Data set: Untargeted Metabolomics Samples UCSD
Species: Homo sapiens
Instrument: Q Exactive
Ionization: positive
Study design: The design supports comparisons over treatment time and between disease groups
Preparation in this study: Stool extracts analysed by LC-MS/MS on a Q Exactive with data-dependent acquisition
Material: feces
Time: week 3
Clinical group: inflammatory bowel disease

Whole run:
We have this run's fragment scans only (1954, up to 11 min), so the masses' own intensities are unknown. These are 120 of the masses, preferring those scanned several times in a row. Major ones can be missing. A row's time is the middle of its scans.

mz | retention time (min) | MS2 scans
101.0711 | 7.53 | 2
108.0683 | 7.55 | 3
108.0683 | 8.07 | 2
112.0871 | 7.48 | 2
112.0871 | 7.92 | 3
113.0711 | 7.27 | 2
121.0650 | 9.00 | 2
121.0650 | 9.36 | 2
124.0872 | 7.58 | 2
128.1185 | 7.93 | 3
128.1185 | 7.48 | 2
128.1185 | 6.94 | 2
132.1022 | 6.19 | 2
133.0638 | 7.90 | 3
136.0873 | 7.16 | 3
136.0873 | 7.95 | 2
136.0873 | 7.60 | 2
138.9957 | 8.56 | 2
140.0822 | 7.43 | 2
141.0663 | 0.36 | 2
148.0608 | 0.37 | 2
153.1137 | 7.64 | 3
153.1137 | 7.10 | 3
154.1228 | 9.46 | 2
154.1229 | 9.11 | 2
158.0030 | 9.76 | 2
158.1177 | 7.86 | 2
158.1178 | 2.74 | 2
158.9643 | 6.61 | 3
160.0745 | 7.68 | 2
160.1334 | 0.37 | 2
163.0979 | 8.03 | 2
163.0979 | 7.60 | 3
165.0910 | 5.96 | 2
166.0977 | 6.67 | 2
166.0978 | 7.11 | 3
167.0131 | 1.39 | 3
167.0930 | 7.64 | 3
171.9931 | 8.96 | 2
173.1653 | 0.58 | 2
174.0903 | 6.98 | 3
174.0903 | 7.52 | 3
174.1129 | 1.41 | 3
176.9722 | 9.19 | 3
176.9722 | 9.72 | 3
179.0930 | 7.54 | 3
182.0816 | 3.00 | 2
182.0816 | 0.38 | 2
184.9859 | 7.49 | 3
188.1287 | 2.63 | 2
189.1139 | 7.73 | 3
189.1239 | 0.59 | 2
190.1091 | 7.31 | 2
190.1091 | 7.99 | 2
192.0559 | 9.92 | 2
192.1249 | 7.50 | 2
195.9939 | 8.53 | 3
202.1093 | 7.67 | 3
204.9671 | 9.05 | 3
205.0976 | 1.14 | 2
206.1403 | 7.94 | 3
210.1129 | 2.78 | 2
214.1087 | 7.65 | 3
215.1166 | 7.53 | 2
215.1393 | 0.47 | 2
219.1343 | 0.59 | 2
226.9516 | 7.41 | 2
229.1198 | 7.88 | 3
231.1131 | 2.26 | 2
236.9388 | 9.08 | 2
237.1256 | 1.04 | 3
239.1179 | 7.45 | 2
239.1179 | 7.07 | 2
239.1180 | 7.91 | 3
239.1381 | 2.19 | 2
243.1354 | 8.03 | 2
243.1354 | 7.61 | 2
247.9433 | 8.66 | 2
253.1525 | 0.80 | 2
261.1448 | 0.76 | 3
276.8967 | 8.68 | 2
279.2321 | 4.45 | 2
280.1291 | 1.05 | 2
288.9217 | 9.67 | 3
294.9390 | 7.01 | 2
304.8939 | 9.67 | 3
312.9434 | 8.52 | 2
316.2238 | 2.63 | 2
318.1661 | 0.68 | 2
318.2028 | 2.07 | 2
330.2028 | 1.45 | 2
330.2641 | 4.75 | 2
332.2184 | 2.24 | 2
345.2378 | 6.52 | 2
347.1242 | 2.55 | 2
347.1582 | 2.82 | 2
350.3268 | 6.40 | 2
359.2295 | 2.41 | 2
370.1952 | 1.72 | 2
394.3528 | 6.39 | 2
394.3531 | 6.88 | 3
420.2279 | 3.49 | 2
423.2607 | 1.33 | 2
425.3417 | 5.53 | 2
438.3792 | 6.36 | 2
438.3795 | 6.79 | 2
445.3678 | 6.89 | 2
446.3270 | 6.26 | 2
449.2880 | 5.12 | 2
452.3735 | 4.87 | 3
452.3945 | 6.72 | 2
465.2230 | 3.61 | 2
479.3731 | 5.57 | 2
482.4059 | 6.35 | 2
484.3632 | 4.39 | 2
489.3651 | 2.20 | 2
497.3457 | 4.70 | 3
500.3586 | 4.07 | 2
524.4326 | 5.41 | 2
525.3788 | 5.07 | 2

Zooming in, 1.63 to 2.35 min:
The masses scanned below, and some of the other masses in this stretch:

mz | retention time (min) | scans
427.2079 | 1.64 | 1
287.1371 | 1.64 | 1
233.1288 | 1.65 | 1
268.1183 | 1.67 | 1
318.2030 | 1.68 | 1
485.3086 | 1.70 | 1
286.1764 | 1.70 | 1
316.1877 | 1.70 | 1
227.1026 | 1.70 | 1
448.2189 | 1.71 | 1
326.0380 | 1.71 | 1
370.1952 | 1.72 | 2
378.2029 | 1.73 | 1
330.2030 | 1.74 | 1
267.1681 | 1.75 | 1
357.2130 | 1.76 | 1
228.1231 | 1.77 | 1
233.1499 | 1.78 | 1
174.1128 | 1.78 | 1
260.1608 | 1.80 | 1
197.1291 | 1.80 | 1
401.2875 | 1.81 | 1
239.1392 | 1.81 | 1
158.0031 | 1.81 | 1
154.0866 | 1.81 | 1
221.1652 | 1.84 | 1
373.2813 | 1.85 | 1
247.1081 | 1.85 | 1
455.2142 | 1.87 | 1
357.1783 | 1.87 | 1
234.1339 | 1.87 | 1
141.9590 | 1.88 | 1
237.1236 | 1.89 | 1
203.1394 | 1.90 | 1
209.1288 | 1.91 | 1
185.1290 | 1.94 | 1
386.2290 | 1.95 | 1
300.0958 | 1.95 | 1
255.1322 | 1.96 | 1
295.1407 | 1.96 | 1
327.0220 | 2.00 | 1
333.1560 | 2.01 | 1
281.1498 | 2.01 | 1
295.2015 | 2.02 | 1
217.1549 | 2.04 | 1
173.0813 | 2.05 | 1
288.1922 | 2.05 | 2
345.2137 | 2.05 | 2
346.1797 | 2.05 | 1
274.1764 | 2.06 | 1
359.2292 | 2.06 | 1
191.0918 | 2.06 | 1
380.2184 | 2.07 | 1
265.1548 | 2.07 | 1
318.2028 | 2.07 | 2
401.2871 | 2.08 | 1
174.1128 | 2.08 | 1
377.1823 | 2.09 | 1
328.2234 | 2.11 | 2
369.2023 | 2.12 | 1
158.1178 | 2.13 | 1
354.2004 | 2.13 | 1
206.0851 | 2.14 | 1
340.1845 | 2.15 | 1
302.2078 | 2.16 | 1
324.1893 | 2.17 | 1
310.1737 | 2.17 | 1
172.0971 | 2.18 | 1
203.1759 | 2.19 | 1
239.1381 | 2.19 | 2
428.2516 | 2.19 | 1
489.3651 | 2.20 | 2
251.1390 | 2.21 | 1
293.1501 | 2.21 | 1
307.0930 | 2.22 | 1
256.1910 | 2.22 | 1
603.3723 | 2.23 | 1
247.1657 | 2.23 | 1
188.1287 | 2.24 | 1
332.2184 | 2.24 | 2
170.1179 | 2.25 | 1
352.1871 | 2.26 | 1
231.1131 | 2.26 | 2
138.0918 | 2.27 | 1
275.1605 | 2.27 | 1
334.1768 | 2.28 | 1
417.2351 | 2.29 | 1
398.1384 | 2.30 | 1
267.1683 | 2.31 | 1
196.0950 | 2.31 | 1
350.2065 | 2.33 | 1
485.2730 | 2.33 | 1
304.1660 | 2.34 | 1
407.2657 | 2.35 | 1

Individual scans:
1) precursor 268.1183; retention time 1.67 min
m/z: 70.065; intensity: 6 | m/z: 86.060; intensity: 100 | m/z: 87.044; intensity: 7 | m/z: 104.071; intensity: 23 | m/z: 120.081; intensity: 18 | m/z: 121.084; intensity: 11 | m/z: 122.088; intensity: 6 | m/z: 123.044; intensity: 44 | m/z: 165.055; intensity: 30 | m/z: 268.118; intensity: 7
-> Likely formula C13H17NO5 ([M+H]+, ion C13H18NO5+). Likely class: Carboxylic acids and derivatives.
Peaks: m/z 70.065 C4H8N+ (C9H10O5 lost); m/z 86.060 C4H8NO+ (C9H10O4 lost); m/z 87.044 C4H7O2+ (C9H11NO3 lost); m/z 104.071 C4H10NO2+ (C9H8O3 lost); m/z 120.081 C8H10N+ (C5H8O5 lost); m/z 123.044 C7H7O2+ (C6H11NO3 lost); m/z 165.055 C9H9O3+ (C4H9NO2 lost); m/z 268.118 C13H18NO5+ (precursor)
Possible structures for C13H17NO5 [M+H]+ (probability): O=C(O)CCCNC(=O)CCc1ccc(O)c(O)c1 (in silico) (0.22); not listed (0.78)

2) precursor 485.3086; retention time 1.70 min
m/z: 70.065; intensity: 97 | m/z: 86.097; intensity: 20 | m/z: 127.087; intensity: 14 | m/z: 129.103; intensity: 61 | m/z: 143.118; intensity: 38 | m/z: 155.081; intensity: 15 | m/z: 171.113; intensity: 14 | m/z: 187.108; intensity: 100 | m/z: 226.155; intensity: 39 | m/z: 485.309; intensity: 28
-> Fragments with one fitting formula: 171.113 C8H15N2O2+, 143.118 C7H15N2O+, 129.103 C6H13N2O+, 127.087 C6H11N2O+, 86.097 C5H12N+, 70.065 C4H8N+. Commonly read as 86.097 (leucine or isoleucine immonium), 70.065 (proline immonium), though other structures fit. Formula candidates: C22H41N6O6+, score 0.22. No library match.

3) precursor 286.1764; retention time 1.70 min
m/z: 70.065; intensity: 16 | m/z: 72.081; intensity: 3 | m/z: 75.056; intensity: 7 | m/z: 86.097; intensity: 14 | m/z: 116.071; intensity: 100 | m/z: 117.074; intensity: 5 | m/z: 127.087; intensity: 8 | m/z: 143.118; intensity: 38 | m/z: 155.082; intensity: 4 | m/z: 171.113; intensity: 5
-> Composition C13H24N3O4+; not identified further. Likely class: Carboxylic acids and derivatives.
Peaks: m/z 70.065 C4H8N+; m/z 75.056 C2H7N2O+; m/z 86.097 C5H12N+; m/z 116.071 C5H10NO2+ (C8H14N2O2 lost); m/z 127.087 C6H11N2O+ (C7H13NO3 lost); m/z 143.118 C7H15N2O+ (C6H9NO3 lost); m/z 171.113 C8H15N2O2+ (C5H9NO2 lost)

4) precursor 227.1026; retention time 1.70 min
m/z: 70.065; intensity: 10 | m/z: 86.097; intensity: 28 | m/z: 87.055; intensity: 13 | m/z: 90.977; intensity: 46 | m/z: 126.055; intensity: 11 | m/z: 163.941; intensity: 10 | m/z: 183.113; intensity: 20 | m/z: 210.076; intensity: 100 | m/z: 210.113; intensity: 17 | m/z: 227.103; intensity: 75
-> Composition C10H15N2O4+; not identified further. May be an in-source fragment.
Peaks: m/z 70.065 C4H8N+ (C6H7NO4 lost); m/z 86.097 C5H12N+ (C5H3NO4 lost); m/z 87.055 C3H7N2O+ (C7H8O3 lost); m/z 126.055 C6H8NO2+ (C4H7NO2 lost); m/z 183.113 C9H15N2O2+ (CO2 lost); m/z 210.076 C10H12NO4+ (NH3 lost); m/z 227.103 C10H15N2O4+ (precursor)

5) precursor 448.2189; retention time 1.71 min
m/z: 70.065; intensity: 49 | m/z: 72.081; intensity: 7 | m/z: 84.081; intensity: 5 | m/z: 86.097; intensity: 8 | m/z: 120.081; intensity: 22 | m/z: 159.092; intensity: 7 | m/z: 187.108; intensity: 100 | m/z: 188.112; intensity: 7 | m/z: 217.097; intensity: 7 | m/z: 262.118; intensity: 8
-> Likely formula C21H29N5O6 ([M+H]+, ion C21H30N5O6+).
Peaks: m/z 70.065 C4H8N+; m/z 72.081 C4H10N+; m/z 84.081 C5H10N+; m/z 86.097 C5H12N+; m/z 120.081 C8H10N+; m/z 159.092 C10H11N2+; m/z 187.108 C8H15N2O3+; m/z 217.097 C12H13N2O2+; m/z 262.118 C13H16N3O3+ (C8H14N2O3 lost)
Possible structures for C21H29N5O6 [M+H]+ (probability): CC(NC(=O)C1CCCN1C(=O)C(CC(N)=O)NC(=O)C(N)Cc1ccccc1)C(=O)O (in silico) (0.09); CC(NC(=O)C1CCCN1C(=O)C(Cc1ccccc1)NC(=O)C(N)CC(N)=O)C(=O)O (in silico) (0.07); not listed (0.84)

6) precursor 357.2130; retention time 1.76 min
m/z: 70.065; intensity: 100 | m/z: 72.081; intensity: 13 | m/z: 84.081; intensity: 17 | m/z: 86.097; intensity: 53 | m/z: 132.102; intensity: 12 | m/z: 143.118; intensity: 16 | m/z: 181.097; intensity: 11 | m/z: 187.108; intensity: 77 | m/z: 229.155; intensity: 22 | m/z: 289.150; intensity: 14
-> Likely formula C16H28N4O5 ([M+H]+, ion C16H29N4O5+). Likely class: Polypeptides.
Peaks: m/z 70.065 C4H8N+; m/z 72.081 C4H10N+; m/z 84.081 C5H10N+; m/z 86.097 C5H12N+; m/z 132.102 C6H14NO2+; m/z 143.118 C7H15N2O+; m/z 181.097 C9H13N2O2+ (C7H16N2O3 lost); m/z 187.108 C8H15N2O3+ (C8H14N2O2 lost); m/z 229.155 C11H21N2O3+ (C5H8N2O2 lost); m/z 289.150 C11H21N4O5+ (C5H8 lost)

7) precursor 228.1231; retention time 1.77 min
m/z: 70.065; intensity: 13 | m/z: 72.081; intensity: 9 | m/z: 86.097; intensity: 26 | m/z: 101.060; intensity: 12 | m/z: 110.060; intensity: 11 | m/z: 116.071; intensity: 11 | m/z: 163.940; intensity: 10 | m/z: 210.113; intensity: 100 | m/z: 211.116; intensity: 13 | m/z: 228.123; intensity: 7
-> Likely formula C11H17NO4 ([M+H]+, ion C11H18NO4+).
Peaks: m/z 70.065 C4H8N+ (C7H10O4 lost); m/z 72.081 C4H10N+ (C7H8O4 lost); m/z 86.097 C5H12N+ (C6H6O4 lost); m/z 101.060 C5H9O2+ (C6H9NO2 lost); m/z 110.060 C6H8NO+ (C5H10O3 lost); m/z 116.071 C5H10NO2+ (C6H8O2 lost); m/z 210.113 C11H16NO3+ (H2O lost); m/z 228.123 C11H18NO4+ (precursor)

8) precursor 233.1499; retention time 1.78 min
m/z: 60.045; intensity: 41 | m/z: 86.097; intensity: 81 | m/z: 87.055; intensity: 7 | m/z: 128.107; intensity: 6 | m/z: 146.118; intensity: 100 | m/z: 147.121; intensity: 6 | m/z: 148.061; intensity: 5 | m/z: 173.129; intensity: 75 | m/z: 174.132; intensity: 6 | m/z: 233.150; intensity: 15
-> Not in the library, but it fragments like Ser-Ile (CCC(C)C(NC(=O)C(N)CO)C(=O)O) offset by +14.0157 = +CH2. (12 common, 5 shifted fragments) Ion C10H21N2O4+, neutral C10H20N2O4. Suggests one more CH2 (methylated form or homolog). The formula is firmer than the structure.
Peaks: m/z 60.045 C2H6NO+ (C8H15NO3 lost); m/z 86.097 C5H12N+ (C5H9NO4 lost); m/z 87.055 C3H7N2O+ (C7H14O3 lost); m/z 128.107 C7H14NO+ (C3H7NO3 lost); m/z 146.118 C7H16NO2+ (C3H5NO2 lost); m/z 173.129 C8H17N2O2+ (C2H4O2 lost); m/z 233.150 C10H21N2O4+ (precursor)

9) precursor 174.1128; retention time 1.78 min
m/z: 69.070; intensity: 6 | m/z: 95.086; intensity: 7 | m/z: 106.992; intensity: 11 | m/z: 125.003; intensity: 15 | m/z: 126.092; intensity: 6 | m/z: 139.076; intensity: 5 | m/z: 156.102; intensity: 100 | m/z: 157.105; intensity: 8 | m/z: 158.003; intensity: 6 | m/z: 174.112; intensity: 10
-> Likely formula C8H15NO3 ([M+H]+, ion C8H16NO3+).
Peaks: m/z 69.070 C5H9+ (C3H7NO3 lost); m/z 95.086 C7H11+ (CH5NO3 lost); m/z 126.092 C7H12NO+ (CH4O2 lost); m/z 139.076 C8H11O2+ (H2O + NH3 lost); m/z 156.102 C8H14NO2+ (H2O lost); m/z 174.112 C8H16NO3+ (precursor)
Possible structures for C8H15NO3 [M+H]+ (probability): 8-amino-3-oxooctanoic acid, NCCCCCC(=O)CC(=O)O (0.10); not listed (0.90)

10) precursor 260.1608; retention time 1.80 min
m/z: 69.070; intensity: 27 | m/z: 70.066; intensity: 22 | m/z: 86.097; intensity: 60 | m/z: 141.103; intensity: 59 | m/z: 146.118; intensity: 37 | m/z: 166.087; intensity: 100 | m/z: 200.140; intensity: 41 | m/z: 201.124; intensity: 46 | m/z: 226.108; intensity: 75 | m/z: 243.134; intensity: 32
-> Likely formula C11H21N3O4 ([M+H]+, ion C11H22N3O4+). Likely class: Carboxylic acids and derivatives.
Peaks: m/z 69.070 C5H9+ (C6H13N3O4 lost); m/z 70.066 C4H8N+ (C7H14N2O4 lost); m/z 86.097 C5H12N+ (C6H10N2O4 lost); m/z 141.103 C7H13N2O+ (C4H9NO3 lost); m/z 146.118 C7H16NO2+ (C4H6N2O2 lost); m/z 166.087 C9H12NO2+; m/z 200.140 C9H18N3O2+ (C2H4O2 lost); m/z 201.124 C9H17N2O3+ (C2H5NO lost); m/z 243.134 C11H19N2O4+ (NH3 lost)
Possible structures for C11H21N3O4 [M+H]+ (probability): CCC(C)C(NC(=O)C(N)CC(N)=O)C(=O)OC (in silico) (0.10); not listed (0.90)

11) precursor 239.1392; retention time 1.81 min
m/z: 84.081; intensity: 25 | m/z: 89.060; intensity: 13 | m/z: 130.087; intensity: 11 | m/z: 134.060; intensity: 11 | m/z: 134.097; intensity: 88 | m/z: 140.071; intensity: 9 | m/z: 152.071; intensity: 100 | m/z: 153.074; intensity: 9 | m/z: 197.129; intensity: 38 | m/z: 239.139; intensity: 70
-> Composition C12H19N2O3+; not identified further.
Peaks: m/z 84.081 C5H10N+ (C7H9NO3 lost); m/z 130.087 C6H12NO2+ (C6H7NO lost); m/z 134.060 C8H8NO+ (C4H11NO2 lost); m/z 134.097 C9H12N+ (C3H7NO3 lost); m/z 140.071 C7H10NO2+ (C5H9NO lost); m/z 152.071 C8H10NO2+ (C4H9NO lost); m/z 197.129 C10H17N2O2+ (C2H2O lost); m/z 239.139 C12H19N2O3+ (precursor)
Possible structures for C12H18N2O3 [M+H]+ (probability): CC(=O)NC(CCCCn1cccc1)C(=O)O (in silico) (0.13); CCCC(=O)NCc1c(O)c(=O)cc(C)n1C (0.05); not listed (0.82)

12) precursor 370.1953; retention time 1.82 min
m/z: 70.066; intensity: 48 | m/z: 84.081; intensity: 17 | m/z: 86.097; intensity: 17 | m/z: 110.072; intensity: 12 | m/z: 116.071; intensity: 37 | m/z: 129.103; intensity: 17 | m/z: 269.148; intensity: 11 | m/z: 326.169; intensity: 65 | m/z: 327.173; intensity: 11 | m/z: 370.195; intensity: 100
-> Tentative composition C15H29N3NaO6+. Another ion of the same compound would help confirm this.
Peaks: m/z 70.066 C4H8N+; m/z 84.081 C5H10N+; m/z 86.097 C5H12N+; m/z 110.072 C5H8N3+; m/z 116.071 C5H10NO2+; m/z 129.103 C6H13N2O+; m/z 269.148 C11H22N2NaO4+ (C4H7NO2 lost); m/z 326.169 C13H25N3NaO5+ (C2H4O lost); m/z 370.195 C15H29N3NaO6+ (precursor)

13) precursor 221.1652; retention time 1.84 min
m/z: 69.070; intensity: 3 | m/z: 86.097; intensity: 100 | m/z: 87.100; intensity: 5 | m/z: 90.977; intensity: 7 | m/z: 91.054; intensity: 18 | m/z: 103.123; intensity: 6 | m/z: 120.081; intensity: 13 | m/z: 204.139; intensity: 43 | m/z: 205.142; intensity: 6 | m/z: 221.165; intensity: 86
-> Likely formula C13H20N2O ([M+H]+, ion C13H21N2O+). Likely class: Benzene and substituted derivatives.
Peaks: m/z 86.097 C5H12N+ (C8H9NO lost); m/z 91.054 C7H7+ (C6H14N2O lost); m/z 103.123 C5H15N2+ (C8H6O lost); m/z 120.081 C8H10N+ (C5H11NO lost); m/z 204.139 C13H18NO+ (NH3 lost); m/z 221.165 C13H21N2O+ (precursor)
Possible structures for C13H20N2O [M+H]+ (probability): N-(5-aminopentyl)-2-phenylacetamide, NCCCCCNC(=O)Cc1ccccc1 (in silico) (0.23); not listed (0.77)

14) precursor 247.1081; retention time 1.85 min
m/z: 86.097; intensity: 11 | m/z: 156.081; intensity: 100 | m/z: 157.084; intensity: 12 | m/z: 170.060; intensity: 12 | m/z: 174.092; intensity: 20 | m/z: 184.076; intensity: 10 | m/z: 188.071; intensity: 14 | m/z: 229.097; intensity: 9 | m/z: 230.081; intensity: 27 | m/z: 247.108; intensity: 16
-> Likely formula C13H14N2O3 ([M+H]+, ion C13H15N2O3+).
Peaks: m/z 156.081 C11H10N+ (C2H5NO3 lost); m/z 170.060 C11H8NO+ (C2H7NO2 lost); m/z 174.092 C11H12NO+ (C2H3NO2 lost); m/z 184.076 C12H10NO+ (CH5NO2 lost); m/z 188.071 C11H10NO2+ (C2H5NO lost); m/z 229.097 C13H13N2O2+ (H2O lost); m/z 230.081 C13H12NO3+ (NH3 lost); m/z 247.108 C13H15N2O3+ (precursor)
Possible structures for C13H14N2O3 [M+H]+ (probability): O=C(O)C1Cc2c([nH]c3ccccc23)C(CO)N1 (0.43); 2-amino-5-(1H-indol-3-yl)-4-oxopentanoic acid, NC(CC(=O)Cc1c[nH]c2ccccc12)C(=O)O (0.04); not listed (0.53)

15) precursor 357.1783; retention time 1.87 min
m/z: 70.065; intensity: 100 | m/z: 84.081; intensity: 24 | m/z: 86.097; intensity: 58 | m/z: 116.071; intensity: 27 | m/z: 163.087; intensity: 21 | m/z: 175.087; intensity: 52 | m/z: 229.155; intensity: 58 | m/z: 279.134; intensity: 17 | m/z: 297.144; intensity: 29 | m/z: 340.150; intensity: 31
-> Tentative composition C15H25N4O6+. A better scan would help confirm this.
Peaks: m/z 70.065 C4H8N+; m/z 84.081 C5H10N+; m/z 86.097 C5H12N+; m/z 116.071 C5H10NO2+; m/z 163.087 C9H11N2O+ (C6H14N2O5 lost); m/z 175.087 C10H11N2O+ (C5H14N2O5 lost); m/z 229.155 C11H21N2O3+ (C4H4N2O3 lost); m/z 279.134 C14H19N2O4+ (CH6N2O2 lost); m/z 297.144 C14H21N2O5+ (CH4N2O lost); m/z 340.150 C15H22N3O6+ (NH3 lost)

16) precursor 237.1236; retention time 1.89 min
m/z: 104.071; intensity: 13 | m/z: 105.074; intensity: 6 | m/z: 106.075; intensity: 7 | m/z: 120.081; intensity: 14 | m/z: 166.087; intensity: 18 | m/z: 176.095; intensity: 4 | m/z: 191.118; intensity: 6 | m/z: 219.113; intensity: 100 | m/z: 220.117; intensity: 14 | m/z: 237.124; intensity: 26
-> Composition C12H17N2O3+; not identified further.
Peaks: m/z 104.071 C4H10NO2+ (C8H7NO lost); m/z 120.081 C8H10N+ (C4H7NO3 lost); m/z 166.087 C9H12NO2+ (C3H5NO lost); m/z 191.118 C11H15N2O+ (CH2O2 lost); m/z 219.113 C12H15N2O2+ (H2O lost); m/z 237.124 C12H17N2O3+ (precursor)

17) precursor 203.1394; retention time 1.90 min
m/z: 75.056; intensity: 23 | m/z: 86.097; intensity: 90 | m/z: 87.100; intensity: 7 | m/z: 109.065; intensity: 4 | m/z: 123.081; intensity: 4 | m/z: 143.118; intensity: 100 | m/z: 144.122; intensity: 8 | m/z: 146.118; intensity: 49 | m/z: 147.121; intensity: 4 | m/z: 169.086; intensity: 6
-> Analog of Gly-Leu (CC(C)CC(NC(=O)CN)C(=O)O); mass difference +14.0157, +CH2. 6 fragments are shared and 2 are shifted. Formula C9H18N2O3, [M+H]+. The formula is firmer than the structure.
Peaks: m/z 75.056 C2H7N2O+ (C7H12O2 lost); m/z 86.097 C5H12N+ (C4H7NO3 lost); m/z 109.065 C7H9O+; m/z 123.081 C8H11O+; m/z 143.118 C7H15N2O+ (C2H4O2 lost); m/z 146.118 C7H16NO2+ (C2H3NO lost)

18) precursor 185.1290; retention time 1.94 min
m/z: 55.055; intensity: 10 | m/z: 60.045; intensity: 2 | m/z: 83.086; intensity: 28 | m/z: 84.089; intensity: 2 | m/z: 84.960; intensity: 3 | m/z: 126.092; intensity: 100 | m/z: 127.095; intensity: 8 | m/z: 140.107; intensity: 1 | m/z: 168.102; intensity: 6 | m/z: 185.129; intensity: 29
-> Composition C9H17N2O2+; not identified further.
Peaks: m/z 55.055 C4H7+ (C5H10N2O2 lost); m/z 83.086 C6H11+ (C3H6N2O2 lost); m/z 126.092 C7H12NO+ (C2H5NO lost); m/z 168.102 C9H14NO2+ (NH3 lost); m/z 185.129 C9H17N2O2+ (precursor)

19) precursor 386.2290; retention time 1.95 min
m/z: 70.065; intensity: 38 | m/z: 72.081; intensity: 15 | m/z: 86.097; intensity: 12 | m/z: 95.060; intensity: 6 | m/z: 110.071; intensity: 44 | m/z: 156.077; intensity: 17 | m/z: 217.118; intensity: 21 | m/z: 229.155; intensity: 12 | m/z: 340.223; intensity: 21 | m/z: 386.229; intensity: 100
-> Likely formula C18H31N3O6 ([M+H]+, ion C18H32N3O6+).
Peaks: m/z 70.065 C4H8N+; m/z 72.081 C4H10N+; m/z 86.097 C5H12N+; m/z 95.060 C5H7N2+; m/z 110.071 C5H8N3+; m/z 156.077 C6H10N3O2+; m/z 217.118 C9H17N2O4+ (C9H15NO2 lost); m/z 229.155 C11H21N2O3+ (C7H11NO3 lost); m/z 340.223 C17H30N3O4+ (CH2O2 lost); m/z 386.229 C18H32N3O6+ (precursor)

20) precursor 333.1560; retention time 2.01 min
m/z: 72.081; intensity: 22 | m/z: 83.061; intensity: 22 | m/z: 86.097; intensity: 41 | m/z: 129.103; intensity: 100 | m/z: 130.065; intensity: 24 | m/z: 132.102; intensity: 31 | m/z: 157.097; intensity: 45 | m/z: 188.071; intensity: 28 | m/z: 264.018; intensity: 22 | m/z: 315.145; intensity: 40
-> Likely formula C16H20N4O4 ([M+H]+, ion C16H21N4O4+). Likely class: Carboxylic acids and derivatives.
Peaks: m/z 72.081 C4H10N+; m/z 83.061 C4H7N2+; m/z 86.097 C5H12N+; m/z 129.103 C6H13N2O+; m/z 130.065 C9H8N+; m/z 132.102 C6H14NO2+; m/z 157.097 C7H13N2O2+ (C9H8N2O2 lost); m/z 188.071 C11H10NO2+ (C5H11N3O2 lost); m/z 315.145 C16H19N4O3+ (H2O lost)
Possible structures for C16H20N4O4 [M+H]+ (probability): Glutaminyl-tryptophan, NC(=O)CCC(N)C(=O)NC(Cc1c[nH]c2ccccc12)C(=O)O (0.48); NC(=O)C(N)CCC(=O)NC(Cc1c[nH]c2ccccc12)C(=O)O (0.08); not listed (0.44)

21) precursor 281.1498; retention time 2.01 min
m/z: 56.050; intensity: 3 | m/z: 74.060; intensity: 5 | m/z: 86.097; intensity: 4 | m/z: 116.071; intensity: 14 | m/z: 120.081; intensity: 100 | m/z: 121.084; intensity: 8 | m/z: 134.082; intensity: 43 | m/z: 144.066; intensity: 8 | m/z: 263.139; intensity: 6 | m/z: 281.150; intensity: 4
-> Likely formula C14H20N2O4 ([M+H]+, ion C14H21N2O4+). Likely class: Carboxylic acids and derivatives.
Peaks: m/z 74.060 C3H8NO+; m/z 86.097 C5H12N+ (C9H9NO4 lost); m/z 116.071 C5H10NO2+ (C9H11NO2 lost); m/z 120.081 C8H10N+ (C6H11NO4 lost); m/z 134.082 C5H12NO3+ (C9H9NO lost); m/z 144.066 C6H10NO3+ (C8H11NO lost); m/z 263.139 C14H19N2O3+ (H2O lost); m/z 281.150 C14H21N2O4+ (precursor)
Possible structures for C14H20N2O4 [M+H]+ (probability): COC(=O)C(NC(=O)C(N)Cc1ccccc1)C(C)O (in silico) (0.21); not listed (0.79)

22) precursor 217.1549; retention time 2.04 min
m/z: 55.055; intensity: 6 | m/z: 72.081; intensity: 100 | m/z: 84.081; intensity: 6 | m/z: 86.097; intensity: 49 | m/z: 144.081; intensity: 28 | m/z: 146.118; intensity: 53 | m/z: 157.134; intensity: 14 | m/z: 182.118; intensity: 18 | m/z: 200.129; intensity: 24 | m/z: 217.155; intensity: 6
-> Likely formula C10H20N2O3 ([M+H]+, ion C10H21N2O3+). Likely class: Carboxylic acids and derivatives.
Peaks: m/z 55.055 C4H7+ (C6H14N2O3 lost); m/z 72.081 C4H10N+ (C6H11NO3 lost); m/z 84.081 C5H10N+ (C5H11NO3 lost); m/z 86.097 C5H12N+ (C5H9NO3 lost); m/z 146.118 C7H16NO2+ (C3H5NO lost); m/z 157.134 C8H17N2O+ (C2H4O2 lost); m/z 182.118 C10H16NO2+ (H2O + NH3 lost); m/z 200.129 C10H18NO3+ (NH3 lost); m/z 217.155 C10H21N2O3+ (precursor)
Possible structures for C10H20N2O3 [M+H]+ (probability): Valylvaline, CC(C)C(N)C(=O)NC(C(=O)O)C(C)C (0.17); not listed (0.83)

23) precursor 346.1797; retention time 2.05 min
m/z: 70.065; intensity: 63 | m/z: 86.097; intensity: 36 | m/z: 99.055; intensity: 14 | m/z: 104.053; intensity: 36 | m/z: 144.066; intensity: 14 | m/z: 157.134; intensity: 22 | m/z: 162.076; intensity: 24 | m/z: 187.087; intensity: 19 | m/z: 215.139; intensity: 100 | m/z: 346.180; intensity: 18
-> Likely formula C15H27N3O4S ([M+H]+, ion C15H28N3O4S+).
Peaks: m/z 70.065 C4H8N+; m/z 86.097 C5H12N+; m/z 99.055 C4H7N2O+; m/z 104.053 C4H10NS+; m/z 144.066 C6H10NO3+; m/z 157.134 C8H17N2O+ (C7H11NO3S lost); m/z 162.076 C6H12NO4+ (C9H16N2S lost); m/z 187.087 C11H11N2O+; m/z 215.139 C10H19N2O3+ (C5H9NOS lost); m/z 346.180 C15H28N3O4S+ (precursor)
Possible structures for C15H27N3O4S [M+H]+ (probability): Met-Pro-Val, CSCCC(N)C(=O)N1CCCC1C(=O)NC(C(=O)O)C(C)C (0.32); not listed (0.68)

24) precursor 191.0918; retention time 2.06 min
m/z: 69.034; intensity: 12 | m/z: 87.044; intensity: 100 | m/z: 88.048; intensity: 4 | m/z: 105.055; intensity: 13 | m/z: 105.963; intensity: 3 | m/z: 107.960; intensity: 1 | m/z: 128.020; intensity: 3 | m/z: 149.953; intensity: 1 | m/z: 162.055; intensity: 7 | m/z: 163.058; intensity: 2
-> Likely formula C8H14O5 ([M+H]+, ion C8H15O5+).
Peaks: m/z 69.034 C4H5O+ (C4H10O4 lost); m/z 87.044 C4H7O2+ (C4H8O3 lost); m/z 105.055 C4H9O3+ (C4H6O2 lost)
Possible structures for C8H14O5 [M+H]+ (probability): CC(O)CC(=O)OC(C)CC(=O)O (0.14); not listed (0.86)

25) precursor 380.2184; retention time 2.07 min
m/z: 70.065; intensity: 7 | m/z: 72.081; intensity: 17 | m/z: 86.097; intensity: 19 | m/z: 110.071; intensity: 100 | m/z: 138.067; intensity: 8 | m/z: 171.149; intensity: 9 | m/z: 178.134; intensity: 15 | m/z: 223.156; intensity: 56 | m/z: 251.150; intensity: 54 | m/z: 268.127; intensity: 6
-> [M+H]+ of C19H29N3O5; a weak lead is Val-Val-Tyr, CC(C)C(N)C(=O)NC(C(=O)NC(Cc1ccc(O)cc1)C(=O)O)C(C)C or something close to it. Likely class: Polypeptides.
Peaks: m/z 70.065 C4H8N+; m/z 72.081 C4H10N+; m/z 86.097 C5H12N+; m/z 110.071 C5H8N3+; m/z 138.067 C6H8N3O+; m/z 171.149 C9H19N2O+; m/z 178.134 C10H16N3+

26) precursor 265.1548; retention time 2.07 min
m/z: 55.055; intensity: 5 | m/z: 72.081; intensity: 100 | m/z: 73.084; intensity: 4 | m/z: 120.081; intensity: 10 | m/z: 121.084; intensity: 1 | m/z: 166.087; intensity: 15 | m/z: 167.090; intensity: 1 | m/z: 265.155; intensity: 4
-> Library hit: Valylphenylalanine; C14H20N2O3; [M+H]+; CC(C)C(N)C(=O)NC(Cc1ccccc1)C(=O)O. Class: Organic acids and derivatives > Carboxylic acids and derivatives.
Peaks: m/z 55.055 C4H7+; m/z 72.081 C4H10N+ valine immonium; m/z 120.081 C8H10N+ phenylalanine immonium; m/z 166.087 C9H12NO2+ from *NC(Cc1ccccc1)C(=O)O; m/z 265.155 C14H21N2O3+ (precursor)

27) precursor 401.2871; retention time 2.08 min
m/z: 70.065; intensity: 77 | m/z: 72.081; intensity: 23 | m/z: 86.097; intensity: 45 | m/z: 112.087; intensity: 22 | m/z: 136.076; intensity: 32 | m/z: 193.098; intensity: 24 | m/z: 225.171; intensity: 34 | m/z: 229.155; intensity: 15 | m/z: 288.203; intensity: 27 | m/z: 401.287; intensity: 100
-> Likely formula C18H36N6O4 ([M+H]+, ion C18H37N6O4+). Likely class: Polypeptides.
Peaks: m/z 70.065 C4H8N+; m/z 72.081 C4H10N+; m/z 86.097 C5H12N+; m/z 112.087 C5H10N3+; m/z 136.076 C8H10NO+; m/z 193.098 C10H13N2O2+; m/z 225.171 C11H21N4O+ (C7H16N2O3 lost); m/z 229.155 C11H21N2O3+ (C7H16N4O lost); m/z 288.203 C12H26N5O3+ (C6H11NO lost); m/z 401.287 C18H37N6O4+ (precursor)

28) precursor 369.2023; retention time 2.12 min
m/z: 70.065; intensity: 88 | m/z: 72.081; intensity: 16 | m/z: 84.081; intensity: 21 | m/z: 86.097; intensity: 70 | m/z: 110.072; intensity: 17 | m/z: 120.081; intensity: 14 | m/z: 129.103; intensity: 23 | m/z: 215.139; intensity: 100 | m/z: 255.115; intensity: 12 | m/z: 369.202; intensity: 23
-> Tentative composition C18H29N2O6+.
Peaks: m/z 70.065 C4H8N+; m/z 72.081 C4H10N+; m/z 84.081 C5H10N+; m/z 86.097 C5H12N+; m/z 120.081 C8H10N+; m/z 129.103 C6H13N2O+; m/z 215.139 C10H19N2O3+ (C8H10O3 lost); m/z 369.202 C18H29N2O6+ (precursor)

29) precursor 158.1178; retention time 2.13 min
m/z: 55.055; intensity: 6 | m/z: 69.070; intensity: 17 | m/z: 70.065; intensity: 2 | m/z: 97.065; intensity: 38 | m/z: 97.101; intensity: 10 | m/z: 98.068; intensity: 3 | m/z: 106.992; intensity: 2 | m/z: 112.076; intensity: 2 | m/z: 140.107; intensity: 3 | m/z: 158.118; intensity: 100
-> Composition C8H16NO2+; not identified further.
Peaks: m/z 55.055 C4H7+ (C4H9NO2 lost); m/z 69.070 C5H9+ (C3H7NO2 lost); m/z 70.065 C4H8N+ (C4H8O2 lost); m/z 97.065 C6H9O+ (C2H7NO lost); m/z 97.101 C7H13+ (CH3NO2 lost); m/z 112.076 C6H10NO+ (C2H6O lost); m/z 140.107 C8H14NO+ (H2O lost); m/z 158.118 C8H16NO2+ (precursor)

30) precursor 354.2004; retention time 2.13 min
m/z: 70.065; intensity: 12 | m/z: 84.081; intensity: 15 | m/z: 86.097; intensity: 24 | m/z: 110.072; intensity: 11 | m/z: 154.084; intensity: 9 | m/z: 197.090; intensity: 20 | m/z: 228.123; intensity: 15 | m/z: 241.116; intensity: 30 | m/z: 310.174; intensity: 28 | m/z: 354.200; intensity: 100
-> Likely formula C15H29N3O5 ([M+Na]+, ion C15H29N3NaO5+).
Peaks: m/z 70.065 C4H8N+; m/z 84.081 C5H10N+; m/z 86.097 C5H12N+; m/z 110.072 C5H8N3+; m/z 154.084 C6H13NNaO2+; m/z 197.090 C7H14N2NaO3+ (C8H15NO2 lost); m/z 228.123 C11H18NO4+ (C4H11N2NaO lost); m/z 241.116 C9H18N2NaO4+ (C6H11NO lost); m/z 310.174 C13H25N3NaO4+ (C2H4O lost); m/z 354.200 C15H29N3NaO5+ (precursor)

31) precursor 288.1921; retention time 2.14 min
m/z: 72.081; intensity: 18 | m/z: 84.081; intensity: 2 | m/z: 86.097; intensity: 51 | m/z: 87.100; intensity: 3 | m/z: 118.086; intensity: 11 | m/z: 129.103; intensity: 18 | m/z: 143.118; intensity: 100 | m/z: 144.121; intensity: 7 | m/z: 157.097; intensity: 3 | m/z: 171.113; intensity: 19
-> Likely formula C13H25N3O4 ([M+H]+, ion C13H26N3O4+).
Peaks: m/z 72.081 C4H10N+; m/z 86.097 C5H12N+; m/z 118.086 C5H12NO2+ (C8H14N2O2 lost); m/z 129.103 C6H13N2O+ (C7H13NO3 lost); m/z 143.118 C7H15N2O+ (C6H11NO3 lost); m/z 171.113 C8H15N2O2+ (C5H11NO2 lost)
Possible structures for C13H25N3O4 [M+H]+ (probability): Gly-Ile-Val, CCC(C)C(NC(=O)CN)C(=O)NC(C(=O)O)C(C)C (0.23); Gly-Leu-Val, CC(C)CC(NC(=O)CN)C(=O)NC(C(=O)O)C(C)C (0.07); not listed (0.70)

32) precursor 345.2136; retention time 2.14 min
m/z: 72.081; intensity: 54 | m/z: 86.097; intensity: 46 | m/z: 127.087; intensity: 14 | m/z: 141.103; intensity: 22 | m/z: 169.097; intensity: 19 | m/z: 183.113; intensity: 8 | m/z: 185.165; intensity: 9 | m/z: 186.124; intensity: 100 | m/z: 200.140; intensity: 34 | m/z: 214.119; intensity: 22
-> Likely formula C15H28N4O5 ([M+H]+, ion C15H29N4O5+).
Peaks: m/z 72.081 C4H10N+; m/z 86.097 C5H12N+; m/z 127.087 C6H11N2O+; m/z 141.103 C7H13N2O+; m/z 169.097 C8H13N2O2+ (C7H16N2O3 lost); m/z 183.113 C9H15N2O2+ (C6H14N2O3 lost); m/z 185.165 C10H21N2O+ (C5H8N2O4 lost); m/z 186.124 C8H16N3O2+ (C7H13NO3 lost); m/z 200.140 C9H18N3O2+ (C6H11NO3 lost); m/z 214.119 C9H16N3O3+ (C6H13NO2 lost)
Possible structures for C15H28N4O5 [M+H]+ (probability): Asn-Val-Ile, CCC(C)C(NC(=O)C(NC(=O)C(N)CC(N)=O)C(C)C)C(=O)O (0.11); Asn-Val-Leu, CC(C)CC(NC(=O)C(NC(=O)C(N)CC(N)=O)C(C)C)C(=O)O (0.05); not listed (0.84)

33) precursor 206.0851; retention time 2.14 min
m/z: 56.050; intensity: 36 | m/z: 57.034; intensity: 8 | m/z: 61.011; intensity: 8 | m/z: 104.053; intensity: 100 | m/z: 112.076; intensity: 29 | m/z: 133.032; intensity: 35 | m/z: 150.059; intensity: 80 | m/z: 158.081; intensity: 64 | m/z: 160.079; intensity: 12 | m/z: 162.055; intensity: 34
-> Level 2: C8H15NO3S | [M+H]+ | CCC(=O)NC(CCSC)C(=O)O.
Peaks: m/z 56.050 C3H6N+ (C5H10O3S lost); m/z 57.034 C3H5O+ (C5H11NO2S lost); m/z 61.011 C2H5S+ (C6H11NO3 lost); m/z 104.053 C4H10NS+ (C4H6O3 lost); m/z 112.076 C6H10NO+ (C2H6O2S lost); m/z 133.032 C5H9O2S+ from *C(CCSC)C(=O)O; m/z 150.059 C5H12NO2S+ from *NC(CCSC)C(=O)O; m/z 158.081 C7H12NO3+ (CH4S lost); m/z 160.079 C7H14NOS+ (CH2O2 lost)

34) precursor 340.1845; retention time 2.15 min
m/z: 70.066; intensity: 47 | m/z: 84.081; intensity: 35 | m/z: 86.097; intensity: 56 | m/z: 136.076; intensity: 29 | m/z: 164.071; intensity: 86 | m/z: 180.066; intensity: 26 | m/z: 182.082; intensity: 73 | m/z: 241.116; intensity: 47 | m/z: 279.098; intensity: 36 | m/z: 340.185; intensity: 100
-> Likely formula C14H27N3O5 ([M+Na]+, ion C14H27N3NaO5+).
Peaks: m/z 70.066 C4H8N+; m/z 84.081 C5H10N+; m/z 86.097 C5H12N+; m/z 136.076 C8H10NO+; m/z 164.071 C9H10NO2+; m/z 180.066 C9H10NO3+; m/z 182.082 C9H12NO3+; m/z 241.116 C9H18N2NaO4+ (C5H9NO lost); m/z 340.185 C14H27N3NaO5+ (precursor)

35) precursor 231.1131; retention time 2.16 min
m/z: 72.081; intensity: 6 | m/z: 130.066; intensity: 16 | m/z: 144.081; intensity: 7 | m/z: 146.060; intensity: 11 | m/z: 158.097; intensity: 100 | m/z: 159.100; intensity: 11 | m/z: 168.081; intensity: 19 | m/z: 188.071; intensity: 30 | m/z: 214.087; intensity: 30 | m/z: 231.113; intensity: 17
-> [M+H]+ of Tetrahydroharman-3-carboxylic acid (C13H14N2O2); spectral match. CC1NC(C(=O)O)Cc2c1[nH]c1ccccc21 No standard was run, so an isomer is possible. Compound class: Alkaloids and derivatives > Harmala alkaloids.
Peaks: m/z 130.066 C9H8N+ indolylmethyl (quinolinium); m/z 144.081 C10H10N+ (C3H5NO2 lost); m/z 146.060 C9H8NO+ (C4H7NO lost); m/z 158.097 C11H12N+ (C2H3NO2 lost); m/z 168.081 C12H10N+ (CH5NO2 lost); m/z 188.071 C11H10NO2+ (C2H5N lost); m/z 214.087 C13H12NO2+ (NH3 lost); m/z 231.113 C13H15N2O2+ (precursor)

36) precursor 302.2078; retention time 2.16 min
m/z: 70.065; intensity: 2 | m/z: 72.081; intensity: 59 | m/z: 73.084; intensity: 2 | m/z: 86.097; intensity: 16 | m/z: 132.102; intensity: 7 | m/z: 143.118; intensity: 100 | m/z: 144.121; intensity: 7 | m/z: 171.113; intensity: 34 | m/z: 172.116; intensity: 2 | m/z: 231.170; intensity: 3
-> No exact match. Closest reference: H-Leu-Ile-OH, CCC(C)C(NC(=O)C(N)CC(C)C)C(=O)O ([M+H]+ 245.1860), shifted by +57.0215 (+C2H3NO). 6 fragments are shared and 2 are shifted. Ion C14H28N3O4+, neutral C14H27N3O4. The link is tentative.
Peaks: m/z 70.065 C4H8N+; m/z 72.081 C4H10N+; m/z 86.097 C5H12N+; m/z 132.102 C6H14NO2+ (C8H14N2O2 lost); m/z 143.118 C7H15N2O+ (C7H13NO3 lost)

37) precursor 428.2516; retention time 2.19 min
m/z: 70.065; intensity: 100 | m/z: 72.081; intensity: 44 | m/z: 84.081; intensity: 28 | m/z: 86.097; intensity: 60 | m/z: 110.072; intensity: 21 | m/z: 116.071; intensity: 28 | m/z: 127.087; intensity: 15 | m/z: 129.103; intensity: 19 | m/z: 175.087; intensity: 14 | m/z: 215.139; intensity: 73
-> Likely formula C19H33N5O6 ([M+H]+, ion C19H34N5O6+).
Peaks: m/z 70.065 C4H8N+; m/z 72.081 C4H10N+; m/z 84.081 C5H10N+; m/z 86.097 C5H12N+; m/z 110.072 C5H8N3+; m/z 116.071 C5H10NO2+; m/z 127.087 C6H11N2O+; m/z 129.103 C6H13N2O+; m/z 175.087 C10H11N2O+; m/z 215.139 C10H19N2O3+
Possible structures for C19H33N5O6 [M+H]+ (probability): CC(C)C(NC(=O)C1CCCN1C(=O)C(NC(=O)C(N)CC(N)=O)C(C)C)C(=O)O (in silico) (0.08); CC(N)C(=O)NC(C)C(=O)NC(C)C(=O)N1CCCC1C(=O)NC(C(=O)O)C(C)C (0.05); not listed (0.87)

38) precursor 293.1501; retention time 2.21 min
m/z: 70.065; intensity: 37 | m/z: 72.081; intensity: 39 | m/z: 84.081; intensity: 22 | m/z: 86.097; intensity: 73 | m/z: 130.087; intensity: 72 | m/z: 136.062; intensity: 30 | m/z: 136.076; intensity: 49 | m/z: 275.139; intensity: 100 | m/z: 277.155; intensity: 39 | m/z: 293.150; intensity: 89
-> Composition C15H21N2O4+; not identified further.
Peaks: m/z 70.065 C4H8N+; m/z 72.081 C4H10N+; m/z 84.081 C5H10N+; m/z 86.097 C5H12N+; m/z 130.087 C6H12NO2+ (C9H9NO2 lost); m/z 136.076 C8H10NO+ (C7H11NO3 lost); m/z 275.139 C15H19N2O3+ (H2O lost); m/z 293.150 C15H21N2O4+ (precursor)

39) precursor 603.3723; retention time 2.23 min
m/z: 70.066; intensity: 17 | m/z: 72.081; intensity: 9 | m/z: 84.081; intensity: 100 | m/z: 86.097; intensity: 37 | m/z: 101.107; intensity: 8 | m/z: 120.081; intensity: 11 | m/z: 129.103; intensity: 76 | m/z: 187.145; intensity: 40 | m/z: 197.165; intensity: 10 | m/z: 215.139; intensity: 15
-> Fragments with one fitting formula: 129.103 C6H13N2O+, 120.081 C8H10N+, 101.107 C5H13N2+, 86.097 C5H12N+, 84.081 C5H10N+, 72.081 C4H10N+, 70.066 C4H8N+. Commonly read as 86.097 (leucine or isoleucine immonium), 84.081 (lysine or pipecolate immonium), 70.066 (proline immonium), though other structures fit. Formula candidates: C27H51N6O9+, score 0.37. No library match.

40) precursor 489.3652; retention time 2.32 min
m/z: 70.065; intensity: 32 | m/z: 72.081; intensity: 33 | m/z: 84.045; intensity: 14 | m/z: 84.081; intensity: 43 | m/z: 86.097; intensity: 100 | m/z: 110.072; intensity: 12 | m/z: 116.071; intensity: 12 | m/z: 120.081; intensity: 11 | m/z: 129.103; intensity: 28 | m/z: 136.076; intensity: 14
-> Composition C24H49N4O6+; not identified further. Likely class: Carboxylic acids and derivatives.
Peaks: m/z 70.065 C4H8N+; m/z 72.081 C4H10N+; m/z 84.045 C4H6NO+; m/z 84.081 C5H10N+; m/z 86.097 C5H12N+; m/z 110.072 C5H8N3+; m/z 116.071 C5H10NO2+; m/z 120.081 C8H10N+; m/z 129.103 C6H13N2O+; m/z 136.076 C8H10NO+
Possible structures for C12H24N2O3 [2M+H]+ (probability): Leucylleucine, CC(C)CC(N)C(=O)NC(CC(C)C)C(=O)O (0.28); H-Leu-Ile-OH, CCC(C)C(NC(=O)C(N)CC(C)C)C(=O)O (0.10); H-Ile-Leu-OH, CCC(C)C(N)C(=O)NC(CC(C)C)C(=O)O (0.09); Isoleucylisoleucine, CCC(C)C(N)C(=O)NC(C(=O)O)C(C)CC (0.06); not listed (0.47)

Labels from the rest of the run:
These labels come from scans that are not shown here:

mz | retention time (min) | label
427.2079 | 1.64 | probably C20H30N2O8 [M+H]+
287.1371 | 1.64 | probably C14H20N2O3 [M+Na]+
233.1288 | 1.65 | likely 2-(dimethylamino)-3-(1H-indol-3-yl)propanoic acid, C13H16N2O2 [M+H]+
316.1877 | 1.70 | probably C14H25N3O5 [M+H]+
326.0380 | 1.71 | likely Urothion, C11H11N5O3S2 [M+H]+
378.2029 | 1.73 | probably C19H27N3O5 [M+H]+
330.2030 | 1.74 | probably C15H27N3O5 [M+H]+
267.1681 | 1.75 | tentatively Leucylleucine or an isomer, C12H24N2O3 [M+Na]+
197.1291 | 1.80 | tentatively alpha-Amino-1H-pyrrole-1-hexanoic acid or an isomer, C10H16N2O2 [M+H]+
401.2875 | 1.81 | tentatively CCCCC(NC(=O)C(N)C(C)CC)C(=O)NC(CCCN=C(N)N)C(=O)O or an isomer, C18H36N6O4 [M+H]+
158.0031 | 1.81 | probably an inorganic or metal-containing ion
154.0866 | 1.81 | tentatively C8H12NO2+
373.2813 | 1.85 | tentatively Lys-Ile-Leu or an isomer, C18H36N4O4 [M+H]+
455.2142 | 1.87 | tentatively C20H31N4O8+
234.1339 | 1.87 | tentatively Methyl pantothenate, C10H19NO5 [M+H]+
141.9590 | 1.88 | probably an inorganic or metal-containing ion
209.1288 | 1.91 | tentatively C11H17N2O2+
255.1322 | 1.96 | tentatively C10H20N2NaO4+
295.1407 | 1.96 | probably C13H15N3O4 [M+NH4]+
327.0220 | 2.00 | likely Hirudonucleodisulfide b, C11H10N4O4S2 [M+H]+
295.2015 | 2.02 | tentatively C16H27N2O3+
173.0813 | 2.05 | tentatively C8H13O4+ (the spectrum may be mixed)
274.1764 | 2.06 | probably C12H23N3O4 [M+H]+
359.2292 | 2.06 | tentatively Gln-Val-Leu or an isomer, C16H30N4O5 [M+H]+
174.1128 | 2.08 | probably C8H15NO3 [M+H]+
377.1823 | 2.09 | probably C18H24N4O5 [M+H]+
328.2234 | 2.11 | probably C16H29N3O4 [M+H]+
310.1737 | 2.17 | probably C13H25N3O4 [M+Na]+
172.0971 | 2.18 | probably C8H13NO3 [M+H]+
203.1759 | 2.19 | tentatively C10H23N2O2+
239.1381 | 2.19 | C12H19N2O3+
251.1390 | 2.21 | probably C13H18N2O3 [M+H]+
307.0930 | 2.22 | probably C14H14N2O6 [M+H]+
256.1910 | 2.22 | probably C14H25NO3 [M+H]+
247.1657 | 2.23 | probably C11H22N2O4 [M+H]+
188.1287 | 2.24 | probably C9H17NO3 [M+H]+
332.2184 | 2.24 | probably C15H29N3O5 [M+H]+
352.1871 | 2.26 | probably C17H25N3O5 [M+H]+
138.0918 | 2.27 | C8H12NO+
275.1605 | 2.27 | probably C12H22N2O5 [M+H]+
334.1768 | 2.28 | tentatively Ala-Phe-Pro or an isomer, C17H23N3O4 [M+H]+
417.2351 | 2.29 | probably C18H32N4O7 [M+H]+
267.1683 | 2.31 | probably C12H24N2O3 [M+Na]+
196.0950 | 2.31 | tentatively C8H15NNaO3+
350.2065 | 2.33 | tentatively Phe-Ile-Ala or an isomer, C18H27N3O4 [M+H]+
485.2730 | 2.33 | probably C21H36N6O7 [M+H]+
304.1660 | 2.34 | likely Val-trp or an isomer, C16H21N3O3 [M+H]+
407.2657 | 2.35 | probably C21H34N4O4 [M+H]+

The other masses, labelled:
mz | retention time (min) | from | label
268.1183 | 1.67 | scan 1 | probably C13H17NO5 [M+H]+
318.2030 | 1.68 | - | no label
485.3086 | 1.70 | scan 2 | no label
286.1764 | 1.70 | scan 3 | C13H24N3O4+
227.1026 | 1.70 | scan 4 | C10H15N2O4+
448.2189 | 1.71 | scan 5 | probably C21H29N5O6 [M+H]+
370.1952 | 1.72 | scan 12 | tentatively C15H29N3NaO6+
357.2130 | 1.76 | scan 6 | probably C16H28N4O5 [M+H]+
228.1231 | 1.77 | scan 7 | probably C11H17NO4 [M+H]+
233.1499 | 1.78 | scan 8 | C10H21N2O4+
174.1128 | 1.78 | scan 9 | probably C8H15NO3 [M+H]+
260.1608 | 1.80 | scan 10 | probably C11H21N3O4 [M+H]+
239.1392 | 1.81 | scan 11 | C12H19N2O3+
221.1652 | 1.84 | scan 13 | probably C13H20N2O [M+H]+
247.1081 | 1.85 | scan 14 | probably C13H14N2O3 [M+H]+
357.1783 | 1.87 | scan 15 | tentatively C15H25N4O6+
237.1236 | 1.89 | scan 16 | C12H17N2O3+
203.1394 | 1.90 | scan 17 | probably C9H18N2O3 [M+H]+
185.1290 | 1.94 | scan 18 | C9H17N2O2+
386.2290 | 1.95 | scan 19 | probably C18H31N3O6 [M+H]+
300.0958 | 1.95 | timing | probably [M+Na]+ of the molecule that gives 295.1407 (C13H15N3O4)
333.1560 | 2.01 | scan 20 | probably C16H20N4O4 [M+H]+
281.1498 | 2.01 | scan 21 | probably C14H20N2O4 [M+H]+
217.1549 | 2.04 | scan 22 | probably C10H20N2O3 [M+H]+
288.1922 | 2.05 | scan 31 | probably C13H25N3O4 [M+H]+
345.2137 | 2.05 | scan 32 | probably C15H28N4O5 [M+H]+
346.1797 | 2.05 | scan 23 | probably C15H27N3O4S [M+H]+
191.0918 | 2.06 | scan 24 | probably C8H14O5 [M+H]+
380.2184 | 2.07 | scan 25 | tentatively Val-Val-Tyr or an isomer, C19H29N3O5 [M+H]+
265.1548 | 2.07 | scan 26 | putatively Valylphenylalanine, C14H20N2O3 [M+H]+
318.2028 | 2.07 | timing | probably [M+H]+ of the molecule that gives 340.1845 (C14H27N3O5)
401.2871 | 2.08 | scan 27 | probably C18H36N6O4 [M+H]+
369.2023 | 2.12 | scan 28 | tentatively C18H29N2O6+
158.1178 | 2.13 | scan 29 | C8H16NO2+
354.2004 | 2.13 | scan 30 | probably C15H29N3O5 [M+Na]+
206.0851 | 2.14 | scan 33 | putatively CCC(=O)NC(CCSC)C(=O)O, C8H15NO3S [M+H]+
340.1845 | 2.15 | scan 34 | probably C14H27N3O5 [M+Na]+
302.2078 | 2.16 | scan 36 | probably C14H27N3O4 [M+H]+
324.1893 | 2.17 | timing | probably [M+Na]+ of the molecule that gives 302.2078 (C14H27N3O4)
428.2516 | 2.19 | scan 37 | probably C19H33N5O6 [M+H]+
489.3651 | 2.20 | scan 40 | C24H49N4O6+
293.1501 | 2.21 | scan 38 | C15H21N2O4+
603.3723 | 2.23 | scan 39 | no label
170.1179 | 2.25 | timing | probably [M+H-H2O]+ of the molecule that gives 188.1287 (C9H17NO3)
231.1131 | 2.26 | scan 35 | putatively Tetrahydroharman-3-carboxylic acid, C13H14N2O2 [M+H]+
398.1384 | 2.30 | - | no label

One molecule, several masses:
- At 1.96 min, 2 masses probably come from one molecule, C13H15N3O4: 295.1407 [M+NH4]+ and 300.0958 [M+Na]+.
- At 2.15 min, 2 masses probably come from one molecule, C14H27N3O5: 340.1845 [M+Na]+ and 318.2028 [M+H]+.
- At 2.16 min, 2 masses probably come from one molecule, C14H27N3O4: 302.2078 [M+H]+ and 324.1893 [M+Na]+.
- At 2.24 min, 2 masses probably come from one molecule, C9H17NO3: 188.1287 [M+H]+ and 170.1179 [M+H-H2O]+.